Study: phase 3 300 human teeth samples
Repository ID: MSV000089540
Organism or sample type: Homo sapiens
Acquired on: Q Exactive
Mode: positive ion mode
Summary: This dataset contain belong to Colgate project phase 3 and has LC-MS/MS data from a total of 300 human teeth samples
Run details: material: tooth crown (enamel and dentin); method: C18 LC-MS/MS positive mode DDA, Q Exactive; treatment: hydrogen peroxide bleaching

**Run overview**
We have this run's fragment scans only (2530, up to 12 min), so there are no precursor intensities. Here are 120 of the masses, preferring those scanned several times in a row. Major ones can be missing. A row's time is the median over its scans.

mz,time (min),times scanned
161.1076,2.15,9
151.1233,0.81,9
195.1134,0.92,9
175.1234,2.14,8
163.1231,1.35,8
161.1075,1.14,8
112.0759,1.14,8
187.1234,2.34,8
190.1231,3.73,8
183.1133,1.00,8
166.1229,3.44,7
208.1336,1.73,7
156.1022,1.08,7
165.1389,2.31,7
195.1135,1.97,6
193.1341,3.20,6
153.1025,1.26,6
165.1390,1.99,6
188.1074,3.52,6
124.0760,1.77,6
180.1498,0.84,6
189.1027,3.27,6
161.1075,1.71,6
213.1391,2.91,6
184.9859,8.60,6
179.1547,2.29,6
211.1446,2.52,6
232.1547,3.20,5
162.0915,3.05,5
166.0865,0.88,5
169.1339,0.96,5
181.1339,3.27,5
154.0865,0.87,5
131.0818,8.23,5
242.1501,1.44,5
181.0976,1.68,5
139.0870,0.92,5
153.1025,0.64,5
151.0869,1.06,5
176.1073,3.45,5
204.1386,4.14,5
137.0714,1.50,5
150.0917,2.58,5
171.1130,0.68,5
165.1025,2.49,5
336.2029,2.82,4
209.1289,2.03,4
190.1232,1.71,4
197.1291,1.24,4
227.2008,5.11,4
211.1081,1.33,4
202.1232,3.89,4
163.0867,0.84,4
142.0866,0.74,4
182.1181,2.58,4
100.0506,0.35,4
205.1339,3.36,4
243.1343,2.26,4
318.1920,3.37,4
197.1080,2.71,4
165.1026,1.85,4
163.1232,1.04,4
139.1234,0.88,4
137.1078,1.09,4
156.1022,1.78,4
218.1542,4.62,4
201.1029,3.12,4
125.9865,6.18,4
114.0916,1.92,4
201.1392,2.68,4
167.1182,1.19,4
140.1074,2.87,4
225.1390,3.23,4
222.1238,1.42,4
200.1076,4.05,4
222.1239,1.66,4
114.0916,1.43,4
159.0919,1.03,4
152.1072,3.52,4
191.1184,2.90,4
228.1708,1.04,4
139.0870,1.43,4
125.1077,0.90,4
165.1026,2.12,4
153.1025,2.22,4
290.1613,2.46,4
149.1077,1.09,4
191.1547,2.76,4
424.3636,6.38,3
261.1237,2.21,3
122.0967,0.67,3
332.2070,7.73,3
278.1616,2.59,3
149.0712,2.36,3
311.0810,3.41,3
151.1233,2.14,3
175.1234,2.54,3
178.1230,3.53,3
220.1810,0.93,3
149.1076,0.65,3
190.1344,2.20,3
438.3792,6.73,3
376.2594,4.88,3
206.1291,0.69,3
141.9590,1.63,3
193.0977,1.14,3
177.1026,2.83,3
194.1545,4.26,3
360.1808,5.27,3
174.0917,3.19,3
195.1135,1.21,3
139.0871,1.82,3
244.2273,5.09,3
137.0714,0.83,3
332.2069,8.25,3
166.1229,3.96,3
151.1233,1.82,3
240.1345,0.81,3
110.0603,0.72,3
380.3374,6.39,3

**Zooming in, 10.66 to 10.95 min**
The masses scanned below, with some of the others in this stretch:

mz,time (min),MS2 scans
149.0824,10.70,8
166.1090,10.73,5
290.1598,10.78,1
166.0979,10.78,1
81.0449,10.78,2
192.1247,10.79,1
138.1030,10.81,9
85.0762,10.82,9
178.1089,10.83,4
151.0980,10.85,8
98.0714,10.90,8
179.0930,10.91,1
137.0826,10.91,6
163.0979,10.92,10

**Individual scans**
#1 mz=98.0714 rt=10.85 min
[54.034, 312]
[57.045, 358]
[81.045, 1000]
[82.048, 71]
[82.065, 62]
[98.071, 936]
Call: The ion is C4H8N3+. Estimated probability 1.00.
Peak assignments:
- 54.034: C3H4N+ (loss of CH4N2)
- 57.045: C2H5N2+ (loss of C2H3N)
- 81.045: C4H5N2+ (loss of NH3)
- 98.071: precursor

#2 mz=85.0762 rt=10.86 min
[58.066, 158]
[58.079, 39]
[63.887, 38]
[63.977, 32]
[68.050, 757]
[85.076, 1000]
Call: The ion is C4H9N2+. Estimated probability 1.00.
Peak assignments:
- 58.066: C3H8N+ (loss of HCN)
- 68.050: C4H6N+ (loss of NH3)
- 85.076: precursor

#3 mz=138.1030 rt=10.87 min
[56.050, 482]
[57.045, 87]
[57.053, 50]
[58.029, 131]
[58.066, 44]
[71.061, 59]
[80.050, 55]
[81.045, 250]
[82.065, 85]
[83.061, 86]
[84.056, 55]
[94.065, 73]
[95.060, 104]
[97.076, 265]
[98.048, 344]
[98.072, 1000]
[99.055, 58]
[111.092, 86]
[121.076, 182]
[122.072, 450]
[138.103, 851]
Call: The ion is C7H12N3+. Estimated probability 1.00.
Peak assignments:
- 56.050: C3H6N+ (loss of C4H6N2)
- 57.045: C2H5N2+ (loss of C5H7N)
- 58.066: C3H8N+ (loss of C4H4N2)
- 71.061: C3H7N2+ (loss of C4H5N)
- 80.050: C5H6N+ (loss of C2H6N2)
- 81.045: C4H5N2+ (loss of C3H7N)
- 82.065: C5H8N+ (loss of C2H4N2)
- 83.061: C4H7N2+ (loss of C3H5N)
- 84.056: C3H6N3+ (loss of C4H6)
- 94.065: C6H8N+ (loss of CH4N2)
- 95.060: C5H7N2+ (loss of C2H5N)
- 97.076: C5H9N2+ (loss of C2H3N)
- 98.072: C4H8N3+ (loss of C3H4)
- 111.092: C6H11N2+ (loss of HCN)
- 121.076: C7H9N2+ (loss of NH3)
- 122.072: C6H8N3+ (loss of CH4)
- 138.103: precursor

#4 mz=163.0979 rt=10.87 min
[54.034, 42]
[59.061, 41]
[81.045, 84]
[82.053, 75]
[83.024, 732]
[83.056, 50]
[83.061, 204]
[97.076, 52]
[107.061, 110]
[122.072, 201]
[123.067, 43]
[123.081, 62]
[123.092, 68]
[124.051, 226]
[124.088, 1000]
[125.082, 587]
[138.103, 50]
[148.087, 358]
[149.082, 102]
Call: The ion is C8H11N4+. Estimated probability 0.98.
Peak assignments:
- 54.034: C3H4N+
- 59.061: C2H7N2+
- 81.045: C4H5N2+ (loss of C4H6N2)
- 83.061: C4H7N2+ (loss of C4H4N2)
- 97.076: C5H9N2+ (loss of C3H2N2)
- 107.061: C6H7N2+ (loss of C2H4N2)
- 122.072: C6H8N3+ (loss of C2H3N)
- 123.067: C5H7N4+ (loss of C3H4)
- 123.092: C7H11N2+ (loss of CN2)
- 124.088: C6H10N3+ (loss of C2HN)
- 125.082: C5H9N4+ (loss of C3H2)
- 149.082: C7H9N4+ (loss of CH2)

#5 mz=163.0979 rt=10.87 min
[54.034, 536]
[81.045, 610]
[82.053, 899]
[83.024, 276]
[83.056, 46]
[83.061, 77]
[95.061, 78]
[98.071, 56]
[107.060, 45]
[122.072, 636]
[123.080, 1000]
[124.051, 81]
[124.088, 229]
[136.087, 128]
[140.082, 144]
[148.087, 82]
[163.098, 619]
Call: The ion is C8H11N4+. Estimated probability 1.00.
Peak assignments:
- 54.034: C3H4N+
- 81.045: C4H5N2+ (loss of C4H6N2)
- 83.061: C4H7N2+ (loss of C4H4N2)
- 95.061: C5H7N2+ (loss of C3H4N2)
- 98.071: C4H8N3+ (loss of C4H3N)
- 107.060: C6H7N2+ (loss of C2H4N2)
- 122.072: C6H8N3+ (loss of C2H3N)
- 123.080: C6H9N3+•
- 136.087: C7H10N3+ (loss of HCN)
- 163.098: precursor

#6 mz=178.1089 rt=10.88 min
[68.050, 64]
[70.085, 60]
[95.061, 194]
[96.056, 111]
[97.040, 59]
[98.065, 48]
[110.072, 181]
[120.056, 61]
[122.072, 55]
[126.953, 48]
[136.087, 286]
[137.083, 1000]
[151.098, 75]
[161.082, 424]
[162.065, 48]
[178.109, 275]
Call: The ion is C8H12N5+. Estimated probability 1.00.
Peak assignments:
- 68.050: C4H6N+
- 95.061: C5H7N2+ (loss of C3H5N3)
- 96.056: C4H6N3+ (loss of C4H6N2)
- 110.072: C5H8N3+ (loss of C3H4N2)
- 120.056: C6H6N3+ (loss of C2H6N2)
- 122.072: C6H8N3+ (loss of C2H4N2)
- 136.087: C7H10N3+ (loss of CH2N2)
- 137.083: C6H9N4+ (loss of C2H3N)
- 151.098: C7H11N4+ (loss of HCN)
- 161.082: C8H9N4+ (loss of NH3)
- 178.109: precursor

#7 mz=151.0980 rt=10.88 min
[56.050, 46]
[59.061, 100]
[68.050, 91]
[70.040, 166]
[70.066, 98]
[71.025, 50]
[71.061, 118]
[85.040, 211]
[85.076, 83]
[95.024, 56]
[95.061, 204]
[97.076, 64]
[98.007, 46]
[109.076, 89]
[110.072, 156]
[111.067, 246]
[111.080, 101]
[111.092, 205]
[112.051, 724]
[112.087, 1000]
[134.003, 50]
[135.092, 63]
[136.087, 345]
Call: The ion is C7H11N4+. Estimated probability 0.98.
Peak assignments:
- 56.050: C3H6N+ (loss of C4H5N3)
- 59.061: C2H7N2+ (loss of C5H4N2)
- 68.050: C4H6N+ (loss of C3H5N3)
- 70.066: C4H8N+ (loss of C3H3N3)
- 71.061: C3H7N2+ (loss of C4H4N2)
- 85.076: C4H9N2+ (loss of C3H2N2)
- 95.061: C5H7N2+ (loss of C2H4N2)
- 97.076: C5H9N2+ (loss of C2H2N2)
- 109.076: C6H9N2+ (loss of CH2N2)
- 110.072: C5H8N3+ (loss of C2H3N)
- 111.067: C4H7N4+ (loss of C3H4)
- 111.092: C6H11N2+ (loss of CN2)
- 112.087: C5H10N3+ (loss of C2HN)

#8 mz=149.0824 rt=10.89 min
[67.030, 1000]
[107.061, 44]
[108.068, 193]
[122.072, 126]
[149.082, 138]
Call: The ion is C7H9N4+. Estimated probability 1.00.
Peak assignments:
- 67.030: C3H3N2+ (loss of C4H6N2)
- 107.061: C6H7N2+ (loss of CH2N2)
- 108.068: C6H8N2+•
- 122.072: C6H8N3+ (loss of HCN)
- 149.082: precursor

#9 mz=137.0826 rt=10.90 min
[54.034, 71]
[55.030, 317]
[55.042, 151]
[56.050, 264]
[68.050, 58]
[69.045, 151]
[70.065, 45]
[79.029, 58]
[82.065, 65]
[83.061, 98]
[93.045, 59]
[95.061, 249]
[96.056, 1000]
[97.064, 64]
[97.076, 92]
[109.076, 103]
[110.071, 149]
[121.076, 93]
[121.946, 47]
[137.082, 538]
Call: The ion is C6H9N4+. Estimated probability 0.99.
Peak assignments:
- 54.034: C3H4N+ (loss of C3H5N3)
- 55.030: C2H3N2+ (loss of C4H6N2)
- 56.050: C3H6N+ (loss of C3H3N3)
- 68.050: C4H6N+ (loss of C2H3N3)
- 69.045: C3H5N2+ (loss of C3H4N2)
- 70.065: C4H8N+ (loss of C2HN3)
- 79.029: C4H3N2+ (loss of C2H6N2)
- 82.065: C5H8N+ (loss of CHN3)
- 83.061: C4H7N2+ (loss of C2H2N2)
- 93.045: C5H5N2+ (loss of CH4N2)
- 95.061: C5H7N2+ (loss of CH2N2)
- 96.056: C4H6N3+ (loss of C2H3N)
- 97.076: C5H9N2+ (loss of CN2)
- 110.071: C5H8N3+ (loss of HCN)
- 137.082: precursor

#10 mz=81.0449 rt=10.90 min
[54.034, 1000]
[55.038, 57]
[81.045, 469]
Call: The ion is C4H5N2+. May be an in-source fragment. Estimated probability 1.00.
Peak assignments:
- 54.034: C3H4N+ (loss of HCN)
- 81.045: precursor

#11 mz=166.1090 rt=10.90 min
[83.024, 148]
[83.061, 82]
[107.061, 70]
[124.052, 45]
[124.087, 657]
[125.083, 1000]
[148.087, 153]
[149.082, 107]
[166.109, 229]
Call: The ion is C7H12N5+. Estimated probability 1.00.
Peak assignments:
- 83.061: C4H7N2+ (loss of C3H5N3)
- 107.061: C6H7N2+ (loss of CH5N3)
- 124.087: C6H10N3+ (loss of CH2N2)
- 125.083: C5H9N4+ (loss of C2H3N)
- 149.082: C7H9N4+ (loss of NH3)
- 166.109: precursor

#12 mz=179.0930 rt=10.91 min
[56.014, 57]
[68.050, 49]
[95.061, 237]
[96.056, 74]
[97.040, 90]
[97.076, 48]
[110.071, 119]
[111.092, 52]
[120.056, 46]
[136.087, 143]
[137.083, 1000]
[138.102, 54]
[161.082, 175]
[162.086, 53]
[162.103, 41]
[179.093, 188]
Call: Ion C8H11N4O+, likely [M+H]+ of C8H10N4O; structure open. Estimated probability 0.82.
Peak assignments:
- 56.014: C2H2NO+
- 68.050: C4H6N+
- 95.061: C5H7N2+ (loss of C3H4N2O)
- 96.056: C4H6N3+ (loss of C4H5NO)
- 97.040: C4H5N2O+ (loss of C4H6N2)
- 97.076: C5H9N2+ (loss of C3H2N2O)
- 110.071: C5H8N3+ (loss of C3H3NO)
- 111.092: C6H11N2+ (loss of C2N2O)
- 120.056: C6H6N3+ (loss of C2H5NO)
- 136.087: C7H10N3+ (loss of HNCO)
- 137.083: C6H9N4+ (loss of C2H2O)
- 161.082: C8H9N4+ (loss of H2O)
- 179.093: precursor

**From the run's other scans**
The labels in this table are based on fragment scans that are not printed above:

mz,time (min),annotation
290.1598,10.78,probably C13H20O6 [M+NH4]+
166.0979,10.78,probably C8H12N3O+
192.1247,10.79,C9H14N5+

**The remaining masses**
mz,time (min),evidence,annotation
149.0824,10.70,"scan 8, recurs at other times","C7H9N4+ (perhaps background, or a peak's tail)"
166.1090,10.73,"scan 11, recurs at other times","C7H12N5+ (perhaps background, or a peak's tail)"
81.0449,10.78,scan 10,C4H5N2+
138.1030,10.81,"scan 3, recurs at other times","C7H12N3+ (perhaps background, or a peak's tail)"
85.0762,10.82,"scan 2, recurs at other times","C4H9N2+ (perhaps background, or a peak's tail)"
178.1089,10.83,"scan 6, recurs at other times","C8H12N5+ (perhaps background, or a peak's tail)"
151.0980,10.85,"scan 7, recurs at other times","C7H11N4+ (perhaps background, or a peak's tail)"
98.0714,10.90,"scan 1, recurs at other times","C4H8N3+ (perhaps background, or a peak's tail)"
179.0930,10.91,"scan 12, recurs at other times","probably C8H10N4O [M+H]+ (perhaps background, or a peak's tail)"
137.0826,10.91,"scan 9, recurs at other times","C6H9N4+ (perhaps background, or a peak's tail)"
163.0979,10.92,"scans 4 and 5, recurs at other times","C8H11N4+ (perhaps background, or a peak's tail)"